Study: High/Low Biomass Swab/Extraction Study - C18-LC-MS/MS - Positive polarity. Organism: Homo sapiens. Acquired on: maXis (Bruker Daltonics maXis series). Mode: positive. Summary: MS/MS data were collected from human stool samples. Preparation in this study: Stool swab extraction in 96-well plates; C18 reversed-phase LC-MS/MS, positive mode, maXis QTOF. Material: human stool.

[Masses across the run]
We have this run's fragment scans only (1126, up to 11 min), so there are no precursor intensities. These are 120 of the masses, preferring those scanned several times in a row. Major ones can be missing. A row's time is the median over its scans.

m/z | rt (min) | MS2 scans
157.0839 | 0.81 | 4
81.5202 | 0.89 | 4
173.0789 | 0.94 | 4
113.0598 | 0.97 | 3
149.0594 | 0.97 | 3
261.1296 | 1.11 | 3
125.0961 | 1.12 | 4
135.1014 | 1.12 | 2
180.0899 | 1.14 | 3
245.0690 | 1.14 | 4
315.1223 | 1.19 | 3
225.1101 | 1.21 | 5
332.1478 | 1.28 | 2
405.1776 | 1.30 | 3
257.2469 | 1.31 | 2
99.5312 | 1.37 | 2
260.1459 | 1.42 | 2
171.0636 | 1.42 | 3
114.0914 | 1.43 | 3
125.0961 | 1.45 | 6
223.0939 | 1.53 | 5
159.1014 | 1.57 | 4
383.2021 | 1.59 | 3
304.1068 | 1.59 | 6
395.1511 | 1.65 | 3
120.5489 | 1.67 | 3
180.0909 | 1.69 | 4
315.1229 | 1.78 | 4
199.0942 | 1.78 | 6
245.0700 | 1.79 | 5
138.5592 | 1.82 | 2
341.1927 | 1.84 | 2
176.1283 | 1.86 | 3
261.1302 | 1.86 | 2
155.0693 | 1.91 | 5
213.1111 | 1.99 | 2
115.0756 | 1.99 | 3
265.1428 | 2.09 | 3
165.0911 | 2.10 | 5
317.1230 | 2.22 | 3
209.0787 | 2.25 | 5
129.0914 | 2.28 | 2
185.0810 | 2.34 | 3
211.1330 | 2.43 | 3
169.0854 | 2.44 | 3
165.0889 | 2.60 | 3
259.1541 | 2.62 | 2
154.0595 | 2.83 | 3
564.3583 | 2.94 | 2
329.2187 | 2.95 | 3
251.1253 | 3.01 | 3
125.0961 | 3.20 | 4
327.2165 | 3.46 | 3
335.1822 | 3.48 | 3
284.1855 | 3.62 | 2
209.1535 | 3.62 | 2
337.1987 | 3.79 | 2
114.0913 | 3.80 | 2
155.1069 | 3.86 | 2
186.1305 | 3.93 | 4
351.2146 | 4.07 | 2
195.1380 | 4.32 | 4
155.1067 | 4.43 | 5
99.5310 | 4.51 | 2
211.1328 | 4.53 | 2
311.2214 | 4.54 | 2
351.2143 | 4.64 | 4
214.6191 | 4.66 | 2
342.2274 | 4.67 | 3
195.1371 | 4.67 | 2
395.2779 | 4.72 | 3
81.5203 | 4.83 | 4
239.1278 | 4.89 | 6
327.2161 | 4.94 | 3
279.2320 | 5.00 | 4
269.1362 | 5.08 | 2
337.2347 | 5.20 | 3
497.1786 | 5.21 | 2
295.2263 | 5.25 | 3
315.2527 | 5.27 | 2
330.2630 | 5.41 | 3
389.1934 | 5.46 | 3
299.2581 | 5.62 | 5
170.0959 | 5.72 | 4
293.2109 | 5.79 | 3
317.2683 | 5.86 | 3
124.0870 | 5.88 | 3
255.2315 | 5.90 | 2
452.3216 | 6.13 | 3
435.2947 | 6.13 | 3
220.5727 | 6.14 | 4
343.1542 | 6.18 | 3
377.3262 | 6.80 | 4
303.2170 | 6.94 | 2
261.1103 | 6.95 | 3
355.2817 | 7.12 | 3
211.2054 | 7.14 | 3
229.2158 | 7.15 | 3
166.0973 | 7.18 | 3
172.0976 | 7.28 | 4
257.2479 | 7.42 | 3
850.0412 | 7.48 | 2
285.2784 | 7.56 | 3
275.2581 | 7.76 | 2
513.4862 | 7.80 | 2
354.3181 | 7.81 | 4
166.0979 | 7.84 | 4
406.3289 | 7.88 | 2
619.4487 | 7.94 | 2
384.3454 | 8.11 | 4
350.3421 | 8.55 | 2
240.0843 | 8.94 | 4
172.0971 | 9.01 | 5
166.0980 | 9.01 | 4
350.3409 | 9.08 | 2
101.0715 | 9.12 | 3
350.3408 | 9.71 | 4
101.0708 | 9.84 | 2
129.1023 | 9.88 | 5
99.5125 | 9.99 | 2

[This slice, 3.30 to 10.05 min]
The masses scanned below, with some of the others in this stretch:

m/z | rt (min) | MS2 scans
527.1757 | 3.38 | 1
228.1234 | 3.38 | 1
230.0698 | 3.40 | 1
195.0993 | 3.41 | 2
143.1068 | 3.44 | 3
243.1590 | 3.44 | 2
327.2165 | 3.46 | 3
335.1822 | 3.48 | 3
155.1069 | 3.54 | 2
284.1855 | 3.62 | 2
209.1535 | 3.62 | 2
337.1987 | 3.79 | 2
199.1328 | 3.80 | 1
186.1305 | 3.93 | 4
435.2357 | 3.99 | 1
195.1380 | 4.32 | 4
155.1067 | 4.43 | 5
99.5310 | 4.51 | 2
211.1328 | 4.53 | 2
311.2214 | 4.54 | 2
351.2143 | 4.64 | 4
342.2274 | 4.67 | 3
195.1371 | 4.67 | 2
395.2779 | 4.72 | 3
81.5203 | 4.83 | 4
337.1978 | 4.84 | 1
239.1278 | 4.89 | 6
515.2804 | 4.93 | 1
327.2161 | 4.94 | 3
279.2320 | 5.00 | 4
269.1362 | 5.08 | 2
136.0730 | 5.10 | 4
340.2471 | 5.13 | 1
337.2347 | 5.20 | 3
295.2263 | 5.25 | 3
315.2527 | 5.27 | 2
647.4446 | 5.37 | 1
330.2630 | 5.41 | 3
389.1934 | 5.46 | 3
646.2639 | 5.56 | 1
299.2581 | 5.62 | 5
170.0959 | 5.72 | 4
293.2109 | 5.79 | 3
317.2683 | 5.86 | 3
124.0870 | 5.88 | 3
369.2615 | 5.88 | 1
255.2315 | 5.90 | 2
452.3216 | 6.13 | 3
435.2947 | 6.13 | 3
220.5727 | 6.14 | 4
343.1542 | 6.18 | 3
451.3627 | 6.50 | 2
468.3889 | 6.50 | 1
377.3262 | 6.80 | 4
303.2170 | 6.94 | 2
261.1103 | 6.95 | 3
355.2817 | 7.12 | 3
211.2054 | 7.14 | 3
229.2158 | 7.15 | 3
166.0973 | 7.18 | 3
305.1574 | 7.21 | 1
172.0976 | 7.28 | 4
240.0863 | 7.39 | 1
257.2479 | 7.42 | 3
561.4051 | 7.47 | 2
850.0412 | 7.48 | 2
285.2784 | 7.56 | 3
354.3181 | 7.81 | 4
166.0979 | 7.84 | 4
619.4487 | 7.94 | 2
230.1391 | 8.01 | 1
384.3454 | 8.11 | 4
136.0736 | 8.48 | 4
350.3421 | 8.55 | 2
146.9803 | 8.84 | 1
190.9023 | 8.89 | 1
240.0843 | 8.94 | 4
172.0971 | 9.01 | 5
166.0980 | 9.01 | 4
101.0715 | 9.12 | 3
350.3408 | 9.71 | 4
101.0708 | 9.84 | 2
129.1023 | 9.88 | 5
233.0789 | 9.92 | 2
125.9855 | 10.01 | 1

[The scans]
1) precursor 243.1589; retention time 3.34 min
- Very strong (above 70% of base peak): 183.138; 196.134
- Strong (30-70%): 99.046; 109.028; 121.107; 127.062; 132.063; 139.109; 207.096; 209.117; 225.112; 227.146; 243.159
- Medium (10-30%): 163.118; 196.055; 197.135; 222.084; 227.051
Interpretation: Ion formula probably C13H23O4+. This ion alone may not settle the call. Much of the strong signal is not assigned to this ion.

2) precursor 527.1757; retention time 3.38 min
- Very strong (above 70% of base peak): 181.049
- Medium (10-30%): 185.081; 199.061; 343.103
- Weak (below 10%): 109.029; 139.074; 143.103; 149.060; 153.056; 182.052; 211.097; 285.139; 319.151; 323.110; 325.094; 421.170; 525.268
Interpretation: Tentatively COc1cc(C(=O)OCC2OC(Oc3cc(OC)c(OC)c(OC)c3)C(O)C(O)C2O)cc(OC)c1O or a related isomer (C24H30O13, [M+H]+). Estimated probability 0.52. Likely class: Tannins.
Chance of each structure for C24H30O13 [M+H]+:
COc1cc(C(=O)OCC2OC(Oc3cc(OC)c(OC)c(OC)c3)C(O)C(O)C2O)cc(OC)c1O (0.12)
COc1cc(OC)c(OC2OC(COC(=O)c3cc(OC)c(O)c(OC)c3)C(O)C(O)C2O)c(OC)c1 (in silico) (0.04)
something else (0.84)
Peak formulas, by exact mass:
149.060 C9H9O2+
153.056 C8H9O3+
181.049 C9H9O4+
185.081 C9H13O4+
199.061 C9H11O5+
325.094 C15H17O8+
343.103 C15H19O9+ (loss of C9H12O4)

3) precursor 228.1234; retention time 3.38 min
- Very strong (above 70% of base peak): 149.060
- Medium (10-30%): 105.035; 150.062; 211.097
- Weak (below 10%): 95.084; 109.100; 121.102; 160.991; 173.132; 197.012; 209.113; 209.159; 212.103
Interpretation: [M+NH4]+ of C11H14O4, probably 2-(2-Hydroxyethoxy)ethyl benzoate, O=C(OCCOCCO)c1ccccc1. Estimated probability 0.71. Likely class: Benzene and substituted derivatives. This scan alone may not settle the call.
Chance of each structure for C11H14O4 [M+NH4]+:
2-(2-Hydroxyethoxy)ethyl benzoate, O=C(OCCOCCO)c1ccccc1 (0.71)
something else (0.29)
Peak formulas, by exact mass:
109.100 C8H13+ (loss of C3H5NO4)
121.102 C9H13+ (loss of C2H5NO4)
149.060 C9H9O2+
211.097 C11H15O4+ (loss of NH3)

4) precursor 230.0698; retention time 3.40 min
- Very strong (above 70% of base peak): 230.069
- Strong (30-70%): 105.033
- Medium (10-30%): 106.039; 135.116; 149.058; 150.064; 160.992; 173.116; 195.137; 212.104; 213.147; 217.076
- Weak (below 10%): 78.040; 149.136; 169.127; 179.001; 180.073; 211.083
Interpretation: No confident formula. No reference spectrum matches.

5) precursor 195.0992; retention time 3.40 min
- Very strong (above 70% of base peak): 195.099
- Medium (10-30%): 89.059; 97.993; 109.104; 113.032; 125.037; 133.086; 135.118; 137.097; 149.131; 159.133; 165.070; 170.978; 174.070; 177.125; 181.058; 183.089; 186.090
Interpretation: The ion is C9H16NaO3+. This ion alone may not settle the call. Much of the strong signal is not assigned to this ion.

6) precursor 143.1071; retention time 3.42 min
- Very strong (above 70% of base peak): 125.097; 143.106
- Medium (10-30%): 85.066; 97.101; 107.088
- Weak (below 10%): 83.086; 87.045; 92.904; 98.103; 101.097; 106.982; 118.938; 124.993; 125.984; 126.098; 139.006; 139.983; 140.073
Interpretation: Ion C8H15O2+, likely [M+H]+ of C8H14O2; structure open. Estimated probability 0.92. Likely class: Lactones. This scan alone may not settle the call.
Chance of each structure for C8H14O2 [M+H]+:
CCCC1CCCC(=O)O1 (0.34)
gamma-Octanolactone, CCCCC1CCC(=O)O1 (0.11)
something else (0.55)
Peak formulas, by exact mass:
83.086 C6H11+ (loss of C2H4O2)
85.066 C5H9O+ (loss of C3H6O)
87.045 C4H7O2+ (loss of C4H8)
97.101 C7H13+ (loss of CH2O2)
101.097 C6H13O+ (loss of C2H2O)
125.097 C8H13O+ (loss of H2O)
143.106 C8H15O2+ (precursor)

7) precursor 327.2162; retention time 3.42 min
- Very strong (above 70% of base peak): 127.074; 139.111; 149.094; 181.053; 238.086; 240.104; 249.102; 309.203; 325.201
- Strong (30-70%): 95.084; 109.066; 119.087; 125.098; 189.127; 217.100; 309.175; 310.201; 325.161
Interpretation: Ion formula probably C18H31O5+. Much of the strong signal is not assigned to this ion.

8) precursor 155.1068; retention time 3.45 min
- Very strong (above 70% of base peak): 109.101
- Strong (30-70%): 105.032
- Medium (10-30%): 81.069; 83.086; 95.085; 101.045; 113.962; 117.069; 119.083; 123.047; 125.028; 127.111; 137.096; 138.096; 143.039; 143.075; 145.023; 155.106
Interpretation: The ion is C9H15O2+.

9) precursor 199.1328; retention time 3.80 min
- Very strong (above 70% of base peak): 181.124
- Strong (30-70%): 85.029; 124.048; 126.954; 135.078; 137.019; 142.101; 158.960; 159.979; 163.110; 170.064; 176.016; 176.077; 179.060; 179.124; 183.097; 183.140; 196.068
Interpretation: Ion formula probably C11H19O3+. Much of the strong signal is not assigned to this ion.

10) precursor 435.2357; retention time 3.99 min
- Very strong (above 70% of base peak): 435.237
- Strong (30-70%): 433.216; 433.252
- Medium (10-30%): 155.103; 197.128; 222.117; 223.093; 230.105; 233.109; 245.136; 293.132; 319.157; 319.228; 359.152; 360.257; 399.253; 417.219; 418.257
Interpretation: No confident formula. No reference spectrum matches.

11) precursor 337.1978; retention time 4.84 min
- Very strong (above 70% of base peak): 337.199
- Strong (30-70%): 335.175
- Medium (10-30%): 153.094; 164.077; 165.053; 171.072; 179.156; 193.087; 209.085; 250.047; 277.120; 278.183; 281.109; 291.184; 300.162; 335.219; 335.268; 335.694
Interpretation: Ion formula probably C17H30NaO5+. This ion alone may not settle the call. Much of the strong signal is not assigned to this ion.

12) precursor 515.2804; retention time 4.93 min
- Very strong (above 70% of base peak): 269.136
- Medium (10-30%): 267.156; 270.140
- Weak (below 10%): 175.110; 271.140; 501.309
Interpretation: [2M+Na]+ of C12H22O5; best candidate, uncertain: dibutyl (s)-malate, CCCCOC(=O)CC(O)C(=O)OCCCC. This ion alone may not settle the call. Estimated probability 0.55.
Peak formulas, by exact mass:
267.156 C13H24NaO4+
269.136 C12H22NaO5+
271.140 C10H23O8+

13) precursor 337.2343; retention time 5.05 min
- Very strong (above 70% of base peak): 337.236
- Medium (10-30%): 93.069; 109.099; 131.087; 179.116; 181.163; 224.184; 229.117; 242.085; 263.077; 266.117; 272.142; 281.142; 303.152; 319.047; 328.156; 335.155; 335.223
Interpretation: Ion formula probably C18H34NaO4+. This ion alone may not settle the call.

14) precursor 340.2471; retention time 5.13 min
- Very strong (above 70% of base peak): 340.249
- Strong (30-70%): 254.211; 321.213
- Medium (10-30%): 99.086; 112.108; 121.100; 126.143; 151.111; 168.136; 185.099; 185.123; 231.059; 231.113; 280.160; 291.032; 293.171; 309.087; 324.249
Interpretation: Ion formula probably C19H34NO4+. This scan alone may not settle the call. Much of the strong signal is not assigned to this ion.

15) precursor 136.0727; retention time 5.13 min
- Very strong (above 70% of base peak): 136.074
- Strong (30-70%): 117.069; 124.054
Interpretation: Ion formula probably C6H11NNaO+. This scan alone may not settle the call.

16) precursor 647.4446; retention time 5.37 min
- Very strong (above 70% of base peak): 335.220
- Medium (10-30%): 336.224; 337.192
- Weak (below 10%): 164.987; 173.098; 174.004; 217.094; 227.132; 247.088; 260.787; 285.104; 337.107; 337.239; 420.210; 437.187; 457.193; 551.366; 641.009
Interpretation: Ion formula probably C36H64NaO8+. This scan alone may not settle the call. Estimated probability 0.71.
Peak formulas, by exact mass:
173.098 C12H13O+
337.239 C20H33O4+

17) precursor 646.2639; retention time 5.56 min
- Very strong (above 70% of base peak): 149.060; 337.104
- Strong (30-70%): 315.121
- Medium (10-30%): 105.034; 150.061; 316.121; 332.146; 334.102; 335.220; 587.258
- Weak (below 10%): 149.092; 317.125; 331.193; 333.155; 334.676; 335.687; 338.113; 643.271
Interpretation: Ion formula probably C36H40NO10+. This ion alone may not settle the call. Estimated probability 0.50.
Peak formulas, by exact mass:
105.034 C7H5O+
149.060 C9H9O2+
315.121 C18H19O5+
332.146 C25H18N+
333.155 C15H25O8+
335.220 C20H31O4+

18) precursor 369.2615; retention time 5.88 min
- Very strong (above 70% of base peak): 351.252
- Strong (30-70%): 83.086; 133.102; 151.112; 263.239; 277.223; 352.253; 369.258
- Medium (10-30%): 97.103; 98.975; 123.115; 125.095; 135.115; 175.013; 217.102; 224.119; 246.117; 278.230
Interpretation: Ion formula probably C21H37O5+. This scan alone may not settle the call. Much of the strong signal is not assigned to this ion.

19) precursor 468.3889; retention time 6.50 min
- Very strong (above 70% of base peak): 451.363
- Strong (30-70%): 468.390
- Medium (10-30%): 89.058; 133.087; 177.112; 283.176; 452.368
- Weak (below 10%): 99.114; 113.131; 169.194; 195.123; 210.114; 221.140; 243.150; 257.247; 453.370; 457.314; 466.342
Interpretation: Tentatively Hexaethylene glycol monododecyl ether, CCCCCCCCCCCCOCCOCCOCCOCCOCCOCCO or a related isomer (C24H50O7, [M+NH4]+). Estimated probability 0.67.
Peak formulas, by exact mass:
113.131 C8H17+
169.194 C12H25+
195.123 C8H19O5+
257.247 C16H33O2+
283.176 C12H27O7+ (loss of C12H27N)
451.363 C24H51O7+ (loss of NH3)
468.390 C24H54NO7+ (precursor)

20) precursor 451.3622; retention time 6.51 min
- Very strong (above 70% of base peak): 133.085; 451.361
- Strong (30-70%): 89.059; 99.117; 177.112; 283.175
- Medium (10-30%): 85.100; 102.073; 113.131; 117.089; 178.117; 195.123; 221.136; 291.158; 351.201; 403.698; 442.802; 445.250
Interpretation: Comes out with scan 19, and together they fit one molecule, C24H50O7, as [M+NH4]+ there and [M+H]+ here. That would make the ion C24H51O7+.

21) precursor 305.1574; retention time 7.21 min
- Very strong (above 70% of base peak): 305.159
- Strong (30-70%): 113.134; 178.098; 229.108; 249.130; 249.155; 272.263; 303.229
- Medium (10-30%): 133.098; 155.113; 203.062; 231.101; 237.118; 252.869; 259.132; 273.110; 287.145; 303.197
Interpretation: Precursor loses H2O to 287.145. Fragments with one fitting formula: 113.134 C8H17+. No confident formula. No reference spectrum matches.

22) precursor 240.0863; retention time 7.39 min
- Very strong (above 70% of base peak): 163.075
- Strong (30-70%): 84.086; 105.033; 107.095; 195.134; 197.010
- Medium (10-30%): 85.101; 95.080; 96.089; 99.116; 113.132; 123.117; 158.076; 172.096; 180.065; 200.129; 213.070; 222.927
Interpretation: Precursor loses C2H4O2 to 180.065. Fragments with one fitting formula: 85.101 C6H13+. No confident formula. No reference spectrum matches.

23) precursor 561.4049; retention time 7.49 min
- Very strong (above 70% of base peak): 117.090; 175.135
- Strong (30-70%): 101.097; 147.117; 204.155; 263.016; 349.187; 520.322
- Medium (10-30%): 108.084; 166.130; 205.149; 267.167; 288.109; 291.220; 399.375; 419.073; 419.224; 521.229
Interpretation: Fragments with one fitting formula: 147.117 C11H15+. No confident formula. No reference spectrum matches.

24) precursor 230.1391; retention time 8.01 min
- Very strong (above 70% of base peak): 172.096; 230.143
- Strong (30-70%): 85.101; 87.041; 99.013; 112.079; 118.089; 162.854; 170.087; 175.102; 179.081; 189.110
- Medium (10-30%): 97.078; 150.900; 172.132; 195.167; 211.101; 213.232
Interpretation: Fragments with one fitting formula: 97.078 C5H9N2+, 85.101 C6H13+. No confident formula. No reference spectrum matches.

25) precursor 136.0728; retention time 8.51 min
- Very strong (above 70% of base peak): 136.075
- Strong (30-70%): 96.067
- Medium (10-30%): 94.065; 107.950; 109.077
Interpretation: Ion formula probably C6H11NNaO+. This scan alone may not settle the call.

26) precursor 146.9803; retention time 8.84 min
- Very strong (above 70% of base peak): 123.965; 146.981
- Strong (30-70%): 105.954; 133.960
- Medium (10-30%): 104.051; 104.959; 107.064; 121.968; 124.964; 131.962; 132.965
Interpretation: Reads as inorganic or metal-containing ion. Estimated probability 0.80.

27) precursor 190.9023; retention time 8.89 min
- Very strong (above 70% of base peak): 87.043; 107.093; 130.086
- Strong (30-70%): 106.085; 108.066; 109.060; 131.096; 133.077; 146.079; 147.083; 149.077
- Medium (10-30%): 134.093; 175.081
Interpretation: No confident formula. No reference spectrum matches.

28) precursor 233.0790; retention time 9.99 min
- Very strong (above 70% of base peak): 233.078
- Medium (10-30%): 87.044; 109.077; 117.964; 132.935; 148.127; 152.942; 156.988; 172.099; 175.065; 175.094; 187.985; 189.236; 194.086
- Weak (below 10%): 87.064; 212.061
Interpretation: Fragments with one fitting formula: 109.077 C6H9N2+, 87.044 C4H7O2+. No confident formula. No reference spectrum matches.

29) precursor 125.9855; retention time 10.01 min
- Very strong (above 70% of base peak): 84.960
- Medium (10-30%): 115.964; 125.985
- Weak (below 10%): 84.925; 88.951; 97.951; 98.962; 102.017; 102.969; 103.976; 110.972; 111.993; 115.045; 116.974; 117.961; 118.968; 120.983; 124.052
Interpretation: Reads as inorganic or metal-containing ion. Estimated probability 0.80.

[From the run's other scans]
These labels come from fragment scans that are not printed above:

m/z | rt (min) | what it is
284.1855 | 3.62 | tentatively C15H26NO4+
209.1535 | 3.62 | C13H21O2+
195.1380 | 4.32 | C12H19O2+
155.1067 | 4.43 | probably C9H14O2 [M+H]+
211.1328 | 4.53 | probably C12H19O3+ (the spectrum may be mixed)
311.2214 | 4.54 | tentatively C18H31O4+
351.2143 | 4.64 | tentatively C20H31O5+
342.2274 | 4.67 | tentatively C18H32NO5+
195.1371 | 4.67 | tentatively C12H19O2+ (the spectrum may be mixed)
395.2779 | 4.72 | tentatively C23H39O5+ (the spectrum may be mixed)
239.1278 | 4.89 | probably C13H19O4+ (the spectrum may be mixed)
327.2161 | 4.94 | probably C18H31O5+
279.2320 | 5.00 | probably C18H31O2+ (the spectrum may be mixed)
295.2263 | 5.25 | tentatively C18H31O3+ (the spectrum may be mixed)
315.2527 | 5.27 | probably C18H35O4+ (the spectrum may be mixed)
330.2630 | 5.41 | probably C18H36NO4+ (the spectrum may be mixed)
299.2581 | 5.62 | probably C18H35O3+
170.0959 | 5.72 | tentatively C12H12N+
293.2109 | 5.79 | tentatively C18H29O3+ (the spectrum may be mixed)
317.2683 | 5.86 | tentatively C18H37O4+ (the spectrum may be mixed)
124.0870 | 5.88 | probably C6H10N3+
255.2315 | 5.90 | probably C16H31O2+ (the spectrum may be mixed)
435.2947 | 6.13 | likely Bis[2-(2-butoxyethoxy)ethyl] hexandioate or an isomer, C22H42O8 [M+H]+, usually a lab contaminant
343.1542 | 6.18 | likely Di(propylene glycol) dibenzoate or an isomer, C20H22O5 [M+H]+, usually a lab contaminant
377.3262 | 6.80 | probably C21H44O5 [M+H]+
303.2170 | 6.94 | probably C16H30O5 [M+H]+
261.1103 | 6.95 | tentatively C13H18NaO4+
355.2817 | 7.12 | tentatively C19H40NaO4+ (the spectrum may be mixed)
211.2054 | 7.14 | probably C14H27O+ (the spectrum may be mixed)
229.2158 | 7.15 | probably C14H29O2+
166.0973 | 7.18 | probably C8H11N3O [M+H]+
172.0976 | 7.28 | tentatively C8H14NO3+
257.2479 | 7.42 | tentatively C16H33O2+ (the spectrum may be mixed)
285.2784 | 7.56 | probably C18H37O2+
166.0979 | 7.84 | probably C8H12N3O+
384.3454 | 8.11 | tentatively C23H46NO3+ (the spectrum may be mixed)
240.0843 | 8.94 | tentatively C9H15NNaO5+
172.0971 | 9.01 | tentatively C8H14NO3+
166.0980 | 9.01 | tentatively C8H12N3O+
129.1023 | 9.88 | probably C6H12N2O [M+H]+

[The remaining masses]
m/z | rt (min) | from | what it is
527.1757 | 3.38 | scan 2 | tentatively COc1cc(C(=O)OCC2OC(Oc3cc(OC)c(OC)c(OC)c3)C(O)C(O)C2O)cc(OC)c1O or an isomer, C24H30O13 [M+H]+
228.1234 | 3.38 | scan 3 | likely 2-(2-Hydroxyethoxy)ethyl benzoate, C11H14O4 [M+NH4]+, usually a lab contaminant
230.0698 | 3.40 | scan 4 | not assigned
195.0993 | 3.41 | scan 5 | probably C9H16NaO3+ (the spectrum may be mixed)
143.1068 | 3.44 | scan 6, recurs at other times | probably C8H14O2 [M+H]+ (perhaps background, or a peak's tail)
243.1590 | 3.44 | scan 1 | tentatively C13H23O4+ (the spectrum may be mixed)
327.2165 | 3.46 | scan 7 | tentatively C18H31O5+ (the spectrum may be mixed)
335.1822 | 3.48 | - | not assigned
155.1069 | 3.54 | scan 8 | probably C9H15O2+
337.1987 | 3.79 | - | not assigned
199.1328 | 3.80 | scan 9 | tentatively C11H19O3+ (the spectrum may be mixed)
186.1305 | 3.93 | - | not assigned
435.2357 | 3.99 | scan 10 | not assigned
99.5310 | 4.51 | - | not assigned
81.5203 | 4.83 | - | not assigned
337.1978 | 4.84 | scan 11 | tentatively C17H30NaO5+ (the spectrum may be mixed)
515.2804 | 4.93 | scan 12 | tentatively dibutyl (s)-malate, C12H22O5 [2M+Na]+, usually a lab contaminant
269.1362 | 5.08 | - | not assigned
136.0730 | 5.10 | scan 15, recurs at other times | tentatively C6H11NNaO+ (perhaps background, or a peak's tail)
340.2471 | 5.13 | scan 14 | tentatively C19H34NO4+ (the spectrum may be mixed)
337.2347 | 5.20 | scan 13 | tentatively C18H34NaO4+
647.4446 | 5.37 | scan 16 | tentatively C36H64NaO8+
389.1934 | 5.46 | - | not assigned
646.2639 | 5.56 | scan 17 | tentatively C36H40NO10+
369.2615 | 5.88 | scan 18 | tentatively C21H37O5+ (the spectrum may be mixed)
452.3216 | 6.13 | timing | probably [M+NH4]+ of the molecule that gives 435.2947 (likely Bis[2-(2-butoxyethoxy)ethyl] hexandioate or an isomer), usually a lab contaminant
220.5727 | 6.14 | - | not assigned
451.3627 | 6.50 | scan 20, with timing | probably [M+H]+ of the molecule that gives 468.3889 (tentatively Hexaethylene glycol monododecyl ether or an isomer), usually a lab contaminant
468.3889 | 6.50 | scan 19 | tentatively Hexaethylene glycol monododecyl ether or an isomer, C24H50O7 [M+NH4]+, usually a lab contaminant
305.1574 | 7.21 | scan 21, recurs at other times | not assigned (perhaps background, or a peak's tail)
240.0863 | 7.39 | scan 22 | not assigned
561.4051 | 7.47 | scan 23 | not assigned
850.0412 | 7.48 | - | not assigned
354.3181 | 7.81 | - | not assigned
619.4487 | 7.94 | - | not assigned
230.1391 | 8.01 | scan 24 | not assigned
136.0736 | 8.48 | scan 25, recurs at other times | tentatively C6H11NNaO+ (perhaps background, or a peak's tail)
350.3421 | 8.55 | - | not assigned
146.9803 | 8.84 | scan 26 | probably an inorganic or metal-containing ion
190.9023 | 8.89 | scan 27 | not assigned
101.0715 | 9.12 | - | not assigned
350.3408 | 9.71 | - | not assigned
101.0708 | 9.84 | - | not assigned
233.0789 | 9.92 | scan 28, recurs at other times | not assigned (perhaps background, or a peak's tail)
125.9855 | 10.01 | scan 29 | probably an inorganic or metal-containing ion

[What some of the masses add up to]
- At 6.13 min, 2 masses probably come from one molecule, likely Bis[2-(2-butoxyethoxy)ethyl] hexandioate or an isomer (C22H42O8), usually a lab contaminant: 435.2947 [M+H]+ and 452.3216 [M+NH4]+.
- At 6.50 min, 2 masses probably come from one molecule, tentatively Hexaethylene glycol monododecyl ether or an isomer (C24H50O7), usually a lab contaminant: 468.3889 [M+NH4]+ and 451.3627 [M+H]+.